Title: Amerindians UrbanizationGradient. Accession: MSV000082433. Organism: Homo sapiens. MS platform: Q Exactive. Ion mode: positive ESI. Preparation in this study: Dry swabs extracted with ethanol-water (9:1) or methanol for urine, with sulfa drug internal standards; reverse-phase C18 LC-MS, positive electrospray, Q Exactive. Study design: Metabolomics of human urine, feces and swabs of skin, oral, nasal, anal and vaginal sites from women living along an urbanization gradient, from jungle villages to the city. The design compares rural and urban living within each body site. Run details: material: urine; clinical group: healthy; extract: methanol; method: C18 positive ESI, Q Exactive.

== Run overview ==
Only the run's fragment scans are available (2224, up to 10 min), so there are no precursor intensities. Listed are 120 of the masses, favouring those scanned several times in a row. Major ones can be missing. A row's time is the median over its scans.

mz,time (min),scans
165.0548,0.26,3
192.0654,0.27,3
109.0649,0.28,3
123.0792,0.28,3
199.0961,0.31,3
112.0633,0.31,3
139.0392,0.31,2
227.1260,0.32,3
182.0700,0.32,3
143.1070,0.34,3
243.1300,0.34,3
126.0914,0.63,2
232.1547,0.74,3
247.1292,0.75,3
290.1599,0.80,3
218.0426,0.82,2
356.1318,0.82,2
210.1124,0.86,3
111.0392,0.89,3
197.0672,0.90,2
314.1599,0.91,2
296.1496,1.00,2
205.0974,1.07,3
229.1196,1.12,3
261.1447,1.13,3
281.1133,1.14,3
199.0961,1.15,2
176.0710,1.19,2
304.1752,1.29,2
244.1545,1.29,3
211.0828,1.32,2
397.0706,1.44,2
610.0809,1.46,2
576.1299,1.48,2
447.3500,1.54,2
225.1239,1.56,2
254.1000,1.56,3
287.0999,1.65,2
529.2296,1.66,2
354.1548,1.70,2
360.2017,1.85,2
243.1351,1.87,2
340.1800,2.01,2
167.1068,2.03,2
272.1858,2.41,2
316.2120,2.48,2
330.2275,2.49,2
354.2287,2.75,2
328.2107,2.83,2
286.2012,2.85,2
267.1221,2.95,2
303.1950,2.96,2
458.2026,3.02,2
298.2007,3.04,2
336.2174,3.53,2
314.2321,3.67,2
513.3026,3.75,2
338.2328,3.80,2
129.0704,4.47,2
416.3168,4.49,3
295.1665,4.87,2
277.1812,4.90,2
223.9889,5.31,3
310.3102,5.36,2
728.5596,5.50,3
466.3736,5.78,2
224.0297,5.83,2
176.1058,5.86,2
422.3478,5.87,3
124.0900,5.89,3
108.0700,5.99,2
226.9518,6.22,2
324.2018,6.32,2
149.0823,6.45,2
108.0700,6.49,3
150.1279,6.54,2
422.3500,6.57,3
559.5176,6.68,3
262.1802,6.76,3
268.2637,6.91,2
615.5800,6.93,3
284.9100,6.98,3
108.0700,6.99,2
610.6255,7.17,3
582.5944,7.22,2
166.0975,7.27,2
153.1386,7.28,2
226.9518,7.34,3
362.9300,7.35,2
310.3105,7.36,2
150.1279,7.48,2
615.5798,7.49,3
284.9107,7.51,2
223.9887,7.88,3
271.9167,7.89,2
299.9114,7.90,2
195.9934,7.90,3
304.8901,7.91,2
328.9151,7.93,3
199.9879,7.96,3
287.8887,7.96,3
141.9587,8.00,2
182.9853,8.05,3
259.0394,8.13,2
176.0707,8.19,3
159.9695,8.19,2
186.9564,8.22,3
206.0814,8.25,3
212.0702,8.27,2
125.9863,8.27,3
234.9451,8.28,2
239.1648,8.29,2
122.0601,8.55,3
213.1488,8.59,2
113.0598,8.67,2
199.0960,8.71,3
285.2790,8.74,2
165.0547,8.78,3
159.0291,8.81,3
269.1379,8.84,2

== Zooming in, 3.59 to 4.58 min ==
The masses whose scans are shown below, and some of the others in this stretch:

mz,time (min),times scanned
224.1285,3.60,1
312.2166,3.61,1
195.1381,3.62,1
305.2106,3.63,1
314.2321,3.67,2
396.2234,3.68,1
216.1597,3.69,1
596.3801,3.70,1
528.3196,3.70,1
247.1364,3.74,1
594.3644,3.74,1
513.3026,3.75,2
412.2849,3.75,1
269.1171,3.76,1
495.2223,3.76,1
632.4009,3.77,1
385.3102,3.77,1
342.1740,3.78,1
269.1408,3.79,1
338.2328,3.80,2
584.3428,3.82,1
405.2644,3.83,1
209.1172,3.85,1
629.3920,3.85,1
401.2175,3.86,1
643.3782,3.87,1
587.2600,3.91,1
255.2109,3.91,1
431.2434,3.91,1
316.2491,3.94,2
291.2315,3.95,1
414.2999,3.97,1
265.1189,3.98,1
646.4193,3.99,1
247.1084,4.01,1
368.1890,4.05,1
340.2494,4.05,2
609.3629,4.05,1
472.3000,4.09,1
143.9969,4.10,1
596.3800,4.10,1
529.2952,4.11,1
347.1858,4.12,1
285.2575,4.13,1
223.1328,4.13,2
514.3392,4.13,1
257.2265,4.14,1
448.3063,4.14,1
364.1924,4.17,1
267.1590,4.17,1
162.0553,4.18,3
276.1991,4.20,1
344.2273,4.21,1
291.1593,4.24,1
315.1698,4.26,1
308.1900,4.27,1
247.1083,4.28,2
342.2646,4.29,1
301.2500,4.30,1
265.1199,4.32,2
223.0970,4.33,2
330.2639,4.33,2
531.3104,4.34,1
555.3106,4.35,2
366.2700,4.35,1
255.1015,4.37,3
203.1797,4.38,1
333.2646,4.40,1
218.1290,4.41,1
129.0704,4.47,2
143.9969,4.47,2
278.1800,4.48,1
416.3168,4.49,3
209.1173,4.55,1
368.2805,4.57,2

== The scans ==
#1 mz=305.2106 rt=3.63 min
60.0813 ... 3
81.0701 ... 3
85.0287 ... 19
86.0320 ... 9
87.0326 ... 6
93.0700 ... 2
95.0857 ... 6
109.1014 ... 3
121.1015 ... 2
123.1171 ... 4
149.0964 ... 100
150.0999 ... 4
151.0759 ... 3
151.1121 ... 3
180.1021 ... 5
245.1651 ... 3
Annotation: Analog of 5'-Carboxy-alpha-chromanol (Cc1c(C)c2c(c(C)c1O)CCC(C)(CCCC(C)C(=O)O)O2); mass difference -15.9949, -O. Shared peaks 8, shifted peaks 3. So [M+H]+ of C19H28O3. Treat the relationship as a lead only.
Peak formulas, by exact mass: 81.0701 = C6H9+ | 93.0700 = C7H9+ | 95.0857 = C7H11+ | 109.1014 = C8H13+ (loss of C11H16O3) | 121.1015 = C9H13+ (loss of C10H16O3) | 123.1171 = C9H15+ (loss of C10H14O3) | 149.0964 = C10H13O+ (loss of C9H16O2) | 151.1121 = C10H15O+ (loss of C9H14O2)

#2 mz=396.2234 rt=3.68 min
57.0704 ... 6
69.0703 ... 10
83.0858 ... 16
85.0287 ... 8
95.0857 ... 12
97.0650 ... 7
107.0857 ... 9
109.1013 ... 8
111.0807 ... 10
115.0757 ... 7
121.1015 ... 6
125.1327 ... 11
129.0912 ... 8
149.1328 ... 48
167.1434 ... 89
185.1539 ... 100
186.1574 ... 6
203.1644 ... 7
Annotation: Likely formula C17H30O9 ([M+NH4]+, ion C17H34NO9+). Estimated probability 0.98.
Peak formulas, by exact mass: 57.0704 = C4H9+ | 69.0703 = C5H9+ | 83.0858 = C6H11+ | 85.0287 = C4H5O2+ | 95.0857 = C7H11+ | 97.0650 = C6H9O+ | 107.0857 = C8H11+ | 109.1013 = C8H13+ | 111.0807 = C7H11O+ | 115.0757 = C6H11O2+ | 121.1015 = C9H13+ | 125.1327 = C9H17+ | 129.0912 = C7H13O2+ | 149.1328 = C11H17+ | 167.1434 = C11H19O+ | 185.1539 = C11H21O2+ | 203.1644 = C11H23O3+ (loss of C6H11NO6)

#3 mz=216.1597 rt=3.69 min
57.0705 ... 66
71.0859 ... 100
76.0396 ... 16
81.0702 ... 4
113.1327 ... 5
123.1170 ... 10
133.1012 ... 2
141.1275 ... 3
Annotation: Likely formula C11H21NO3 ([M+H]+, ion C11H22NO3+). Estimated probability 0.97.
Peak formulas, by exact mass: 57.0705 = C4H9+ (loss of C7H13NO3) | 71.0859 = C5H11+ (loss of C6H11NO3) | 76.0396 = C2H6NO2+ (loss of C9H16O) | 113.1327 = C8H17+ (loss of C3H5NO3) | 123.1170 = C9H15+ (loss of C2H7NO3)

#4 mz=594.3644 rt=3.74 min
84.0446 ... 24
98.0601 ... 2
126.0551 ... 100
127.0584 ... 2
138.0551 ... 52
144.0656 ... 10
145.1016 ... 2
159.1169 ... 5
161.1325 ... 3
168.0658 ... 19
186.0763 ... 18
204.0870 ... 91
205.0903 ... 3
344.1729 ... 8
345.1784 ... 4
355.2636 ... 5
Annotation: Tentatively CC(=O)NC1C(OC2C=C3CC(O)CCC3(C)C3CCC4(C)C(C(C)CCC(=O)O)CCC4C23)OC(CO)C(O)C1O or a related isomer (C32H51NO9, [M+H]+). Estimated probability 0.51.
Ranked candidates: CC(=O)NC1C(OC2C=C3CC(O)CCC3(C)C3CCC4(C)C(C(C)CCC(=O)O)CCC4C23)OC(CO)C(O)C1O as [M+H]+ (34%) | CC(=O)NC1C(OC2CCC3(C)C(C2)C(O)C(O)C2C4CCC(C(C)CCC(=O)O)C4(C)CCC23)OC(CO)C(O)C1O as [M+H-H2O]+ (8%) | something else (58%)
Peak formulas, by exact mass: 84.0446 = C4H6NO+ | 126.0551 = C6H8NO2+ | 138.0551 = C7H8NO2+ | 144.0656 = C6H10NO3+ | 159.1169 = C12H15+ | 168.0658 = C8H10NO3+ | 186.0763 = C8H12NO4+ | 204.0870 = C8H14NO5+ | 355.2636 = C24H35O2+

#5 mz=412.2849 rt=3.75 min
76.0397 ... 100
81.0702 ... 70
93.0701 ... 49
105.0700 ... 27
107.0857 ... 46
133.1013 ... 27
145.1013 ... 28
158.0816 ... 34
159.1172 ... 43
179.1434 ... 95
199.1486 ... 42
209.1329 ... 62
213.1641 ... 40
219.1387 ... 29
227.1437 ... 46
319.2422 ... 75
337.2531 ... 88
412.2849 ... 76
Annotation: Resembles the [M+H-2H2O]+ spectrum of Glycoursodeoxycholic acid (CC(CCC(=O)NCC(=O)O)C1CCC2C3C(O)CC4CC(O)CCC4(C)C3CCC12C, m/z 414.3003); the precursor differs by -H2. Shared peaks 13, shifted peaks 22. Ion formula C26H38NO3+. The formula is firmer than the structure.
Peak formulas, by exact mass: 76.0397 = C2H6NO2+ | 81.0702 = C6H9+ | 93.0701 = C7H9+ | 105.0700 = C8H9+ | 107.0857 = C8H11+ | 133.1013 = C10H13+ | 145.1013 = C11H13+ | 158.0816 = C7H12NO3+ | 159.1172 = C12H15+ | 199.1486 = C15H19+ | 209.1329 = C16H17+ | 213.1641 = C16H21+ (loss of C10H17NO3) | 227.1437 = C16H19O+ (loss of C10H19NO2) | 319.2422 = C24H31+ (loss of C2H7NO3) | 337.2531 = C24H33O+ (loss of C2H5NO2) | 412.2849 = precursor

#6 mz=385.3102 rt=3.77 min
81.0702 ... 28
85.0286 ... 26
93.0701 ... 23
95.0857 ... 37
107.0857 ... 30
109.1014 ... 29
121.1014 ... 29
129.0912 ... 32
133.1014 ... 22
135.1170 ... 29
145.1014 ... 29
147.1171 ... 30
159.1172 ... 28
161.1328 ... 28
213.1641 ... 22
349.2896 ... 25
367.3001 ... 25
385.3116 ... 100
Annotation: Composition C26H41O2+; not identified further. Estimated probability 1.00.
Peak formulas, by exact mass: 81.0702 = C6H9+ | 85.0286 = C4H5O2+ | 93.0701 = C7H9+ | 95.0857 = C7H11+ | 107.0857 = C8H11+ | 109.1014 = C8H13+ | 121.1014 = C9H13+ | 129.0912 = C7H13O2+ | 133.1014 = C10H13+ | 135.1170 = C10H15+ | 145.1014 = C11H13+ | 147.1171 = C11H15+ | 159.1172 = C12H15+ | 161.1328 = C12H17+ | 213.1641 = C16H21+ (loss of C10H20O2) | 349.2896 = C26H37+ (loss of 2 H2O) | 367.3001 = C26H39O+ (loss of H2O) | 385.3116 = precursor

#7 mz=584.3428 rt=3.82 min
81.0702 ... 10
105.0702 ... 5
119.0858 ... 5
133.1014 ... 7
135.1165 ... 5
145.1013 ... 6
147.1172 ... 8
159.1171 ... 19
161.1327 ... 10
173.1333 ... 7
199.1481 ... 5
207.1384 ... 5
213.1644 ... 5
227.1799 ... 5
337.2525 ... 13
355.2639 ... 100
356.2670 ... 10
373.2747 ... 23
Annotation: Likely formula C30H46O10 ([M+NH4]+, ion C30H50NO10+). Estimated probability 0.95.
Peak formulas, by exact mass: 81.0702 = C6H9+ | 105.0702 = C8H9+ | 119.0858 = C9H11+ | 133.1014 = C10H13+ | 135.1165 = C10H15+ | 145.1013 = C11H13+ | 147.1172 = C11H15+ | 159.1171 = C12H15+ | 161.1327 = C12H17+ | 173.1333 = C13H17+ | 199.1481 = C15H19+ | 207.1384 = C13H19O2+ | 213.1644 = C16H21+ | 227.1799 = C17H23+ | 355.2639 = C24H35O2+ | 373.2747 = C24H37O3+

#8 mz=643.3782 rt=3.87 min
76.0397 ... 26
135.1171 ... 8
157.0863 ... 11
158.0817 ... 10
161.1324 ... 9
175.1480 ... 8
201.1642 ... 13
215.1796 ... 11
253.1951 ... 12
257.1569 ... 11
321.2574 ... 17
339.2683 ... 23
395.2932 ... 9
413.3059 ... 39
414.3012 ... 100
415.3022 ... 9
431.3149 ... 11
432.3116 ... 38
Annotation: Likely formula C32H51NO11 ([M+NH4]+, ion C32H55N2O11+). Estimated probability 0.91. Class: Steroids and steroid derivatives.
Peak formulas, by exact mass: 76.0397 = C2H6NO2+ | 135.1171 = C10H15+ | 157.0863 = C8H13O3+ | 158.0817 = C7H12NO3+ | 161.1324 = C12H17+ | 175.1480 = C13H19+ | 201.1642 = C15H21+ | 215.1796 = C16H23+ | 253.1951 = C19H25+ | 321.2574 = C24H33+ | 339.2683 = C24H35O+ | 395.2932 = C22H39N2O4+ | 413.3059 = C27H41O3+ | 414.3012 = C26H40NO3+ | 431.3149 = C27H43O4+ | 432.3116 = C26H42NO4+

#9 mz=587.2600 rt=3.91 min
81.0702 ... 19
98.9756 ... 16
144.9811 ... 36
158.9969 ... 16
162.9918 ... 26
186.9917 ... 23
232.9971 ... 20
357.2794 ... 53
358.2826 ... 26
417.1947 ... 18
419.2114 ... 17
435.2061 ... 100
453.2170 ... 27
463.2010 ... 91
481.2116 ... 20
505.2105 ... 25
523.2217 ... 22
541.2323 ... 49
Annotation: Low-mass fragments fit 81.0702 C6H9+. Formula: undetermined. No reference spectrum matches.

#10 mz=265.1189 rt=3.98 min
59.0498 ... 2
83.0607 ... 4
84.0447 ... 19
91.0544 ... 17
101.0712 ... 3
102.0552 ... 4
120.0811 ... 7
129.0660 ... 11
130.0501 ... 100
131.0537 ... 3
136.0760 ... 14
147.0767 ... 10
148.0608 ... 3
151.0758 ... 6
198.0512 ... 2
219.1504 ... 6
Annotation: Neutral formula C13H16N2O4 ([M+H]+); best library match Phenylacetylglutamine, SMILES O=C(Cc1ccccc1)NC(CCC(N)=O)C(=O)O.
Peak formulas, by exact mass: 83.0607 = C4H7N2+ (loss of C9H10O4) | 84.0447 = C4H6NO+ (loss of C9H11NO3) | 91.0544 = C7H7+ benzyl/tropylium | 101.0712 = C4H9N2O+ (loss of C9H8O3) | 102.0552 = C4H8NO2+ (loss of C9H9NO2) | 129.0660 = C5H9N2O2+ (loss of C8H8O2) | 130.0501 = C5H8NO3+ (*C(CCC(N)=O)C(=O)O) | 136.0760 = C8H10NO+ (*NC(=O)Cc1ccccc1) | 147.0767 = C5H11N2O3+ (*NC(CCC(N)=O)C(=O)O)

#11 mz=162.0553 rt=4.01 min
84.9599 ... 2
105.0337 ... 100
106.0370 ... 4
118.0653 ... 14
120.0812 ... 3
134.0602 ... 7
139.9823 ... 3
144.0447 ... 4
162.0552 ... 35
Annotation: Composition C9H8NO2+; not identified further. Estimated probability 0.99.
Ranked candidates: 2-phenyloxazol-5(4H)-one, O=C1CN=C(c2ccccc2)O1 as [M+H]+ (14%) | Hippuric acid, O=C(O)CNC(=O)c1ccccc1 as [M+H-H2O]+ (5%) | something else (81%)
Peak formulas, by exact mass: 105.0337 = C7H5O+ (loss of C2H3NO) | 118.0653 = C8H8N+ (loss of CO2) | 134.0602 = C8H8NO+ (loss of CO) | 144.0447 = C9H6NO+ (loss of H2O) | 162.0552 = precursor

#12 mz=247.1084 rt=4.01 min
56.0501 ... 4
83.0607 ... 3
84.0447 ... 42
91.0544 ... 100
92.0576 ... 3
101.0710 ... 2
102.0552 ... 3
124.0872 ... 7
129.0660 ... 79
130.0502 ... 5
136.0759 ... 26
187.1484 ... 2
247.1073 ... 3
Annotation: Putatively Antineoplaston A10 (C13H14N2O3, [M+H]+): O=C1CCC(NC(=O)Cc2ccccc2)C(=O)N1.
Peak formulas, by exact mass: 56.0501 = C3H6N+ (loss of C10H9NO3) | 83.0607 = C4H7N2+ (loss of C9H8O3) | 84.0447 = C4H6NO+ (loss of C9H9NO2) | 91.0544 = C7H7+ benzyl/tropylium | 101.0710 = C4H9N2O+ (loss of C9H6O2) | 129.0660 = C5H9N2O2+ (*NC1CCC(=O)NC1=O) | 136.0759 = C8H10NO+ (*NC(=O)Cc1ccccc1) | 247.1073 = precursor

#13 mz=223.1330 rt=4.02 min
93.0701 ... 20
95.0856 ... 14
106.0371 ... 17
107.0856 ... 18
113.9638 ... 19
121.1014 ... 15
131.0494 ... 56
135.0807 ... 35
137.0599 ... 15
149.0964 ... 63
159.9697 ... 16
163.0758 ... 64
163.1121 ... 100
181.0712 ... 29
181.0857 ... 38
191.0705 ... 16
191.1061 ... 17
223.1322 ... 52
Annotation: Composition C13H19O3+; not identified further. Estimated probability 0.99.
Ranked candidates for C13H18O3 [M+H]+: Methyl 3-epi-4,5-didehydrojasmonate, CCC=CCC1C(=O)C=CC1CC(=O)OC (12%) | COC(=O)CC1(C)C2=C(CCC2=O)CC1C (9%) | C=CC=CCC1C(=O)CCC1CC(=O)OC (in silico) (5%) | something else (74%)
Peak formulas, by exact mass: 93.0701 = C7H9+ (loss of C6H10O3) | 95.0856 = C7H11+ (loss of C6H8O3) | 107.0856 = C8H11+ (loss of C5H8O3) | 121.1014 = C9H13+ (loss of C4H6O3) | 135.0807 = C9H11O+ (loss of C4H8O2) | 137.0599 = C8H9O2+ (loss of C5H10O) | 149.0964 = C10H13O+ (loss of C3H6O2) | 163.0758 = C10H11O2+ (loss of C3H8O) | 163.1121 = C11H15O+ (loss of C2H4O2) | 181.0857 = C10H13O3+ (loss of C3H6) | 191.1061 = C12H15O2+ (loss of CH4O) | 223.1322 = precursor

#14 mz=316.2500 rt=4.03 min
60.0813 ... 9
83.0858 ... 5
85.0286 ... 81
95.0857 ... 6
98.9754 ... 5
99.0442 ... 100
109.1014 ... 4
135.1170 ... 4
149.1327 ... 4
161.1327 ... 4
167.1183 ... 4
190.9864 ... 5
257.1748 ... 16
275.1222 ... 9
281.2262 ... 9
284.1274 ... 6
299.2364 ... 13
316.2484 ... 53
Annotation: Fragments are those of a acylcarnitine. Mass fits CAR 10:0, C17H33NO4, as [M+H]+. Branching and the place of the chain on the backbone are not determined.
Peak formulas, by exact mass: 60.0813 = C3H10N+ | 83.0858 = C6H11+ | 85.0286 = C4H5O2+ | 95.0857 = C7H11+ | 99.0442 = C5H7O2+ | 135.1170 = C10H15+ | 161.1327 = C12H17+ | 257.1748 = C14H25O4+ (loss of C3H9N) | 316.2484 = precursor

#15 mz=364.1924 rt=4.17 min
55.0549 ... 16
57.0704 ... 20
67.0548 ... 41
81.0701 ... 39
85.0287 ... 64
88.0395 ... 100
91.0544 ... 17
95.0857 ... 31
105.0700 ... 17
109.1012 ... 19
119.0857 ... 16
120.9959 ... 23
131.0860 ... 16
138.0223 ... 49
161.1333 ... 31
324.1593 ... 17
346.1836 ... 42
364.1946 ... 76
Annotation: Ion formula probably C20H30NO3S+. This scan alone may not settle the call. Estimated probability 0.66.
Peak formulas, by exact mass: 55.0549 = C4H7+ | 57.0704 = C4H9+ | 67.0548 = C5H7+ | 81.0701 = C6H9+ | 85.0287 = C4H5O2+ | 88.0395 = C3H6NO2+ | 91.0544 = C7H7+ | 95.0857 = C7H11+ | 105.0700 = C8H9+ | 109.1012 = C8H13+ | 119.0857 = C9H11+ | 120.9959 = C3H5O3S+ | 131.0860 = C10H11+ | 138.0223 = C3H8NO3S+ | 161.1333 = C12H17+ | 346.1836 = C20H28NO2S+ (loss of H2O) | 364.1946 = precursor

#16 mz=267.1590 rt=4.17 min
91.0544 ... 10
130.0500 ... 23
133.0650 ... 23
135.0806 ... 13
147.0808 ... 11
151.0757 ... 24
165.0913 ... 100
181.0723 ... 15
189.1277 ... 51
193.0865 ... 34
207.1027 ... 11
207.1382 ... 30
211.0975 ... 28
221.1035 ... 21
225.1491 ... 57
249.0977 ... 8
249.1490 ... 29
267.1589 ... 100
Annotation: Composition C15H23O4+; not identified further. Estimated probability 1.00.
Peak formulas, by exact mass: 91.0544 = C7H7+ (loss of C8H16O4) | 133.0650 = C9H9O+ (loss of C6H14O3) | 135.0806 = C9H11O+ (loss of C6H12O3) | 147.0808 = C10H11O+ (loss of C5H12O3) | 151.0757 = C9H11O2+ (loss of C6H12O2) | 165.0913 = C10H13O2+ (loss of C5H10O2) | 189.1277 = C13H17O+ (loss of C2H6O3) | 193.0865 = C11H13O3+ (loss of C4H10O) | 207.1027 = C12H15O3+ (loss of C3H8O) | 207.1382 = C13H19O2+ (loss of C2H4O2) | 211.0975 = C11H15O4+ (loss of C4H8) | 225.1491 = C13H21O3+ (loss of C2H2O) | 249.1490 = C15H21O3+ (loss of H2O) | 267.1589 = precursor

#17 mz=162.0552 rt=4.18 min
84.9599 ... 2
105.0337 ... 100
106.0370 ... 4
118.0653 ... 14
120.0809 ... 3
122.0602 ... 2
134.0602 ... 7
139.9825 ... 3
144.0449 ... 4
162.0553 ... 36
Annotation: Composition C9H8NO2+; not identified further. Estimated probability 0.99.
Peak formulas, by exact mass: 105.0337 = C7H5O+ (loss of C2H3NO) | 118.0653 = C8H8N+ (loss of CO2) | 134.0602 = C8H8NO+ (loss of CO) | 162.0553 = precursor

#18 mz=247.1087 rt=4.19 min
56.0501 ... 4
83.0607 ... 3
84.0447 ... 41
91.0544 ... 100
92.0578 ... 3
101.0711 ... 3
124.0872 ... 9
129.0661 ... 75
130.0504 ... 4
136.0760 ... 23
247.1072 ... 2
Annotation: [M+H]+, C13H14N2O3, O=C1CCC(NC(=O)Cc2ccccc2)C(=O)N1, Antineoplaston A10 [level 2].
Peak formulas, by exact mass: 56.0501 = C3H6N+ (loss of C10H9NO3) | 83.0607 = C4H7N2+ (loss of C9H8O3) | 84.0447 = C4H6NO+ (loss of C9H9NO2) | 91.0544 = C7H7+ benzyl/tropylium | 101.0711 = C4H9N2O+ (loss of C9H6O2) | 129.0661 = C5H9N2O2+ (*NC1CCC(=O)NC1=O) | 136.0760 = C8H10NO+ (*NC(=O)Cc1ccccc1) | 247.1072 = precursor

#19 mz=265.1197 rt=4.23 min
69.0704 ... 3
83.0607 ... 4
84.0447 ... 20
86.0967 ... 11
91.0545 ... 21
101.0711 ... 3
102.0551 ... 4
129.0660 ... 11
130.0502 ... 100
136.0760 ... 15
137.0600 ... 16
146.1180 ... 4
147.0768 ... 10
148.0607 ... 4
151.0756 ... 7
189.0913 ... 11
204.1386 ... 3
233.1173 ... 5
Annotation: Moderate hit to Phenylacetylglutamine, NC(=O)CCC(NC(=O)Cc1ccccc1)C(=O)O; C13H16N2O4 as [M+H]+. The formula is firmer than the structure.
Peak formulas, by exact mass: 83.0607 = C4H7N2+ (loss of C9H10O4) | 84.0447 = C4H6NO+ (loss of C9H11NO3) | 91.0545 = C7H7+ (loss of C6H10N2O4) | 101.0711 = C4H9N2O+ (loss of C9H8O3) | 102.0551 = C4H8NO2+ (loss of C9H9NO2) | 129.0660 = C5H9N2O2+ (loss of C8H8O2) | 130.0502 = C5H8NO3+ (loss of C8H9NO) | 136.0760 = C8H10NO+ (loss of C5H7NO3) | 147.0768 = C5H11N2O3+ (loss of C8H6O)

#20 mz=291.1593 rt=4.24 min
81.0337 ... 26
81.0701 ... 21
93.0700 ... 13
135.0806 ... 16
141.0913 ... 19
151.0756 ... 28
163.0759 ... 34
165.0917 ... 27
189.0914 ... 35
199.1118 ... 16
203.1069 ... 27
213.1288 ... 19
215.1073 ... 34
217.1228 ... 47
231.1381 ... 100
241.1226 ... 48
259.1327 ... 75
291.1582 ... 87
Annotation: Likely formula C17H22O4 ([M+H]+, ion C17H23O4+). Estimated probability 0.74.
Ranked candidates for C17H22O4 [M+H]+: COC(=O)CCC(C)=CCC1=C(C)C(=O)C(C)=C(C)C1=O (25%) | CC(=CCCC(=O)O)CCC1=C(C)C(=O)C(C)=C(C)C1=O (5%) | COC(=O)C1CCC(C2=C(C)C(=O)C(C)=C(C)C2=O)CC1 (4%) | something else (66%)
Peak formulas, by exact mass: 81.0337 = C5H5O+ | 81.0701 = C6H9+ | 93.0700 = C7H9+ (loss of C10H14O4) | 135.0806 = C9H11O+ (loss of C8H12O3) | 141.0913 = C8H13O2+ (loss of C9H10O2) | 151.0756 = C9H11O2+ (loss of C8H12O2) | 163.0759 = C10H11O2+ (loss of C7H12O2) | 165.0917 = C10H13O2+ (loss of C7H10O2) | 189.0914 = C12H13O2+ (loss of C5H10O2) | 199.1118 = C14H15O+ (loss of C3H8O3) | 203.1069 = C13H15O2+ (loss of C4H8O2) | 213.1288 = C15H17O+ (loss of C2H6O3) | 215.1073 = C14H15O2+ (loss of C3H8O2) | 217.1228 = C14H17O2+ (loss of C3H6O2) | 231.1381 = C15H19O2+ (loss of C2H4O2) | 241.1226 = C16H17O2+ | 259.1327 = C16H19O3+ (loss of CH4O) | 291.1582 = precursor

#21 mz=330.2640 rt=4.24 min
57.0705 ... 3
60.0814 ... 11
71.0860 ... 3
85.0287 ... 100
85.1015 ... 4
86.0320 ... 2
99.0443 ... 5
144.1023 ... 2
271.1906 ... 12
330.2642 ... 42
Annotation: Fragments are those of a acylcarnitine. Mass fits CAR 11:0, C18H35NO4, as [M+H]+.
Peak formulas, by exact mass: 60.0814 = C3H10N+ | 85.0287 = C4H5O2+ | 99.0443 = C5H7O2+ | 271.1906 = C15H27O4+ (loss of C3H9N) | 330.2642 = precursor

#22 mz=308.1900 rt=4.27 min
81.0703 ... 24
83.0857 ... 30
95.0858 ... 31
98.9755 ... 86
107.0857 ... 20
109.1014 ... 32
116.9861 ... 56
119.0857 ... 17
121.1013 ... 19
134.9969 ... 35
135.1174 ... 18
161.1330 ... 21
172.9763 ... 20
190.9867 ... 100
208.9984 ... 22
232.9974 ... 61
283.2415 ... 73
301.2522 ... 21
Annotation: Low-mass fragments fit 161.1330 C12H17+, 135.1174 C10H15+, 121.1013 C9H13+, 119.0857 C9H11+, 109.1014 C8H13+, 107.0857 C8H11+, 95.0858 C7H11+, 83.0857 C6H11+, 81.0703 C6H9+. Formula: undetermined. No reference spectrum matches.

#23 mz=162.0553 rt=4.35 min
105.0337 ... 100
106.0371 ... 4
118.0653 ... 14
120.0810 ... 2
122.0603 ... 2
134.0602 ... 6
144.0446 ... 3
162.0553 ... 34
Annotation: Composition C9H8NO2+; not identified further. Estimated probability 0.99.
Peak formulas, by exact mass: 105.0337 = C7H5O+ (loss of C2H3NO) | 118.0653 = C8H8N+ (loss of CO2) | 134.0602 = C8H8NO+ (loss of CO) | 162.0553 = precursor

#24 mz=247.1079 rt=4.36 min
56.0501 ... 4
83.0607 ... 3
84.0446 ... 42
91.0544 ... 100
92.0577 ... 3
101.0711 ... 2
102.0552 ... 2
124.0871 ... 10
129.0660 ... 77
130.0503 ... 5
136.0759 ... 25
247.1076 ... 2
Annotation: [M+H]+, C13H14N2O3, O=C1CCC(NC(=O)Cc2ccccc2)C(=O)N1, Antineoplaston A10 [level 2].
Peak formulas, by exact mass: 56.0501 = C3H6N+ (loss of C10H9NO3) | 83.0607 = C4H7N2+ (loss of C9H8O3) | 84.0446 = C4H6NO+ (loss of C9H9NO2) | 91.0544 = C7H7+ benzyl/tropylium | 101.0711 = C4H9N2O+ (loss of C9H6O2) | 129.0660 = C5H9N2O2+ (*NC1CCC(=O)NC1=O) | 136.0759 = C8H10NO+ (*NC(=O)Cc1ccccc1) | 247.1076 = precursor

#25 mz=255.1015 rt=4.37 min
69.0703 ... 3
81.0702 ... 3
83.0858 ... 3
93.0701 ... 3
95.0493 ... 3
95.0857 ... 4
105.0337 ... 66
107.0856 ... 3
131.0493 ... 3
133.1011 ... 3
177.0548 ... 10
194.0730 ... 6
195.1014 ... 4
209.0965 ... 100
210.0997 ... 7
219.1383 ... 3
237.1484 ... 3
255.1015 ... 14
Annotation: Formula C16H14O3, ion [M+H]+. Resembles Ketoprofen (CC(C(=O)O)c1cccc(C(=O)c2ccccc2)c1) but not peak for peak; possibly an isomer.
Peak formulas, by exact mass: 105.0337 = C7H5O+ (loss of C9H10O2) | 131.0493 = C9H7O+ (loss of C7H8O2) | 177.0548 = C10H9O3+ (loss of C6H6) | 209.0965 = C15H13O+ (loss of CH2O2) | 255.1015 = precursor

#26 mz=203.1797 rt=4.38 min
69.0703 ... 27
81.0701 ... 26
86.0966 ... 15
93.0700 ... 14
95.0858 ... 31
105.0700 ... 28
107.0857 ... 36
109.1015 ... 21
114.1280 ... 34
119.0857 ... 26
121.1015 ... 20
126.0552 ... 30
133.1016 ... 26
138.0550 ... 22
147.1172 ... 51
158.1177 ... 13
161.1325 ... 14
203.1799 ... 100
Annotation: Neutral losses: C3H6 to 161.1325, C4H8 to 147.1172. Low-mass fragments fit 161.1325 C12H17+, 147.1172 C11H15+, 133.1016 C10H13+, 121.1015 C9H13+, 119.0857 C9H11+, 109.1015 C8H13+, 107.0857 C8H11+, 105.0700 C8H9+, 95.0858 C7H11+, 93.0700 C7H9+, 81.0701 C6H9+, 69.0703 C5H9+. Formula: undetermined. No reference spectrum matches.

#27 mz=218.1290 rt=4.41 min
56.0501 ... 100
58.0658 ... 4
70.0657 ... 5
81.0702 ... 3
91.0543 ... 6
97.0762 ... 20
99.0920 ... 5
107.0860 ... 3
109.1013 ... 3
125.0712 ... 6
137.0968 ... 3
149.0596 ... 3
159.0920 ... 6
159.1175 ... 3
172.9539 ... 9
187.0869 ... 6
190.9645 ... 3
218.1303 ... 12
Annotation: Formula C12H15N3O, ion [M+H]+. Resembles Noramidopyrine (Cn1c(C)c(NC)c(=O)n1-c1ccccc1) but not peak for peak; possibly an isomer.
Peak formulas, by exact mass: 56.0501 = C3H6N+ (loss of C9H10N2O) | 58.0658 = C3H8N+ (loss of C9H8N2O) | 70.0657 = C4H8N+ (loss of C8H8N2O) | 97.0762 = C5H9N2+ (loss of C7H7NO) | 159.0920 = C10H11N2+ (loss of C2H5NO) | 218.1303 = precursor

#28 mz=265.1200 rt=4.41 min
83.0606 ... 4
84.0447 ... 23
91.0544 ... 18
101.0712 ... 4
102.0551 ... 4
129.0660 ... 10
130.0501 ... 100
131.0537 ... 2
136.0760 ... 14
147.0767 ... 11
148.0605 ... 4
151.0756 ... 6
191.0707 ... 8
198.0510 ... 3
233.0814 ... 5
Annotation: [M+H]+ of Phenylacetylglutamine (C13H16N2O4); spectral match. NC(=O)CCC(NC(=O)Cc1ccccc1)C(=O)O.
Peak formulas, by exact mass: 83.0606 = C4H7N2+ (loss of C9H10O4) | 84.0447 = C4H6NO+ (loss of C9H11NO3) | 91.0544 = C7H7+ benzyl/tropylium | 101.0712 = C4H9N2O+ (loss of C9H8O3) | 102.0551 = C4H8NO2+ (loss of C9H9NO2) | 129.0660 = C5H9N2O2+ (loss of C8H8O2) | 130.0501 = C5H8NO3+ (*C(CCC(N)=O)C(=O)O) | 136.0760 = C8H10NO+ (*NC(=O)Cc1ccccc1) | 147.0767 = C5H11N2O3+ (*NC(CCC(N)=O)C(=O)O)

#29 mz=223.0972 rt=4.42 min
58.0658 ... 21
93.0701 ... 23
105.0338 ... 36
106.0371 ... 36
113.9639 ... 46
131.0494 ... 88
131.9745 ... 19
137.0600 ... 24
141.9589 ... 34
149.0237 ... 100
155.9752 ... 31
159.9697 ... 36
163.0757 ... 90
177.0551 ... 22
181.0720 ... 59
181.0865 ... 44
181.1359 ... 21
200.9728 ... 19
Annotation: Composition C12H15O4+; not identified further. May be an in-source fragment. Estimated probability 0.97.
Peak formulas, by exact mass: 93.0701 = C7H9+ (loss of C5H6O4) | 105.0338 = C7H5O+ (loss of C5H10O3) | 131.0494 = C9H7O+ (loss of C3H8O3) | 137.0600 = C8H9O2+ (loss of C4H6O2) | 149.0237 = C8H5O3+ (loss of C4H10O) | 163.0757 = C10H11O2+ (loss of C2H4O2) | 177.0551 = C10H9O3+ (loss of C2H6O) | 181.0865 = C10H13O3+ (loss of C2H2O)

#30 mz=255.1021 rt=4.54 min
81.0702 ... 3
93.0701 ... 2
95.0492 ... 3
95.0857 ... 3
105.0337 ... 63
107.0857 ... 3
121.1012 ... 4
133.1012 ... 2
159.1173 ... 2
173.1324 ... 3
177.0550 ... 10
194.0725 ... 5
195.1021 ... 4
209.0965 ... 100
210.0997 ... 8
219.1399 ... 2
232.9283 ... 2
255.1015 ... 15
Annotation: Level 3: C16H14O3 | [M+H]+ | Ketoprofen or isomer | CC(C(=O)O)c1cccc(C(=O)c2ccccc2)c1.
Peak formulas, by exact mass: 105.0337 = C7H5O+ (loss of C9H10O2) | 177.0550 = C10H9O3+ (loss of C6H6) | 209.0965 = C15H13O+ (loss of CH2O2) | 255.1015 = precursor

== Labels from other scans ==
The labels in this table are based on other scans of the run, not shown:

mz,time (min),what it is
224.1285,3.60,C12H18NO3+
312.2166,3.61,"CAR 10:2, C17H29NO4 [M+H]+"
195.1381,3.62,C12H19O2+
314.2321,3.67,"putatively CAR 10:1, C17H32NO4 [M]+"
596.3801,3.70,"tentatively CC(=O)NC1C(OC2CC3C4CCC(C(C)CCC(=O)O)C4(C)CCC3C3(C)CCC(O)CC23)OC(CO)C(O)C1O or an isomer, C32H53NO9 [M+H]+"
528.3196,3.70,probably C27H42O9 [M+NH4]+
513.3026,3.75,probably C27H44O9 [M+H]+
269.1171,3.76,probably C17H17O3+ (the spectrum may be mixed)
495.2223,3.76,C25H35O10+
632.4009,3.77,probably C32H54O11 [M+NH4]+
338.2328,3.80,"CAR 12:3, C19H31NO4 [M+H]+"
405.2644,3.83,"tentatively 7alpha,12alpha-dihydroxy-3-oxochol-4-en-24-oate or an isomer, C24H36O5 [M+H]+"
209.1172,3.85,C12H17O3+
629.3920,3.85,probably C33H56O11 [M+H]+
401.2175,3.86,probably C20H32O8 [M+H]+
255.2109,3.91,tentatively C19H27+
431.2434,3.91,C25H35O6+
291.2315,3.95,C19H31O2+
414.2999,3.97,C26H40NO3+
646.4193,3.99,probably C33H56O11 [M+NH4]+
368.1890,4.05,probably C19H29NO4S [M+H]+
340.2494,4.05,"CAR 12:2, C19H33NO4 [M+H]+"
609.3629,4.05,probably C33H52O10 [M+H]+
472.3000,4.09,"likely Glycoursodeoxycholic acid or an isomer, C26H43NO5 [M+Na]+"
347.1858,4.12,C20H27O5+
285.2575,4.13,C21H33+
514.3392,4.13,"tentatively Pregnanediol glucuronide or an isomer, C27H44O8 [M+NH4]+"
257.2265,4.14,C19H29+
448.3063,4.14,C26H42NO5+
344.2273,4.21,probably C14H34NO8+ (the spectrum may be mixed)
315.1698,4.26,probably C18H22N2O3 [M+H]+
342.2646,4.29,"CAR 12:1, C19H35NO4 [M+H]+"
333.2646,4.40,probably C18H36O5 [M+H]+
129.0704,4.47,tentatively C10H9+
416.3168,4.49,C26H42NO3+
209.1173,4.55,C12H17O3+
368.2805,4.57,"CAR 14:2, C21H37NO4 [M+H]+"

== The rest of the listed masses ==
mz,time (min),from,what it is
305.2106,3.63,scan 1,probably C19H28O3 [M+H]+
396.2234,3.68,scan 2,probably C17H30O9 [M+NH4]+
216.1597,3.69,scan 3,probably C11H21NO3 [M+H]+
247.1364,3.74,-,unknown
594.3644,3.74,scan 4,"tentatively CC(=O)NC1C(OC2C=C3CC(O)CCC3(C)C3CCC4(C)C(C(C)CCC(=O)O)CCC4C23)OC(CO)C(O)C1O or an isomer, C32H51NO9 [M+H]+"
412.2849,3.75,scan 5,C26H38NO3+
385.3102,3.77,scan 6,C26H41O2+
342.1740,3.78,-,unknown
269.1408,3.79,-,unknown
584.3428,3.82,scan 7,probably C30H46O10 [M+NH4]+
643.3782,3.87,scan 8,probably C32H51NO11 [M+NH4]+
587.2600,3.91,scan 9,unknown
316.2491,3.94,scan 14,"CAR 10:0, C17H33NO4 [M+H]+"
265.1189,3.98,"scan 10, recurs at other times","putatively Phenylacetylglutamine, C13H16N2O4 [M+H]+ (perhaps background, or a peak's tail)"
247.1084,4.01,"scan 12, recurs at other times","putatively Antineoplaston A10, C13H14N2O3 [M+H]+ (perhaps background, or a peak's tail)"
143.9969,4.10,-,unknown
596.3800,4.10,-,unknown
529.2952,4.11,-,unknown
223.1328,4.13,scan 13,C13H19O3+
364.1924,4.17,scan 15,tentatively C20H30NO3S+
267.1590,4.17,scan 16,C15H23O4+
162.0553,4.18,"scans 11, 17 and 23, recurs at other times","C9H8NO2+ (perhaps background, or a peak's tail)"
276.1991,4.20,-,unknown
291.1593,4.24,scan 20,probably C17H22O4 [M+H]+
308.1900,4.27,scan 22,unknown
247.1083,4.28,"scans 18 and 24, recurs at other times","putatively Antineoplaston A10, C13H14N2O3 [M+H]+ (perhaps background, or a peak's tail)"
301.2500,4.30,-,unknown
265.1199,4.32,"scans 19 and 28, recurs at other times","putatively Phenylacetylglutamine, C13H16N2O4 [M+H]+ (perhaps background, or a peak's tail)"
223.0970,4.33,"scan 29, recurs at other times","C12H15O4+ (perhaps background, or a peak's tail)"
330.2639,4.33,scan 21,"CAR 11:0, C18H35NO4 [M+H]+"
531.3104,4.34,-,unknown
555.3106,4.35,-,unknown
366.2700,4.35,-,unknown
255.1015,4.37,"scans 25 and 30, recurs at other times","tentatively Ketoprofen or an isomer, C16H14O3 [M+H]+ (perhaps background, or a peak's tail)"
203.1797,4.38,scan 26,unknown
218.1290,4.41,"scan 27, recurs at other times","tentatively Noramidopyrine or an isomer, C12H15N3O [M+H]+ (perhaps background, or a peak's tail)"
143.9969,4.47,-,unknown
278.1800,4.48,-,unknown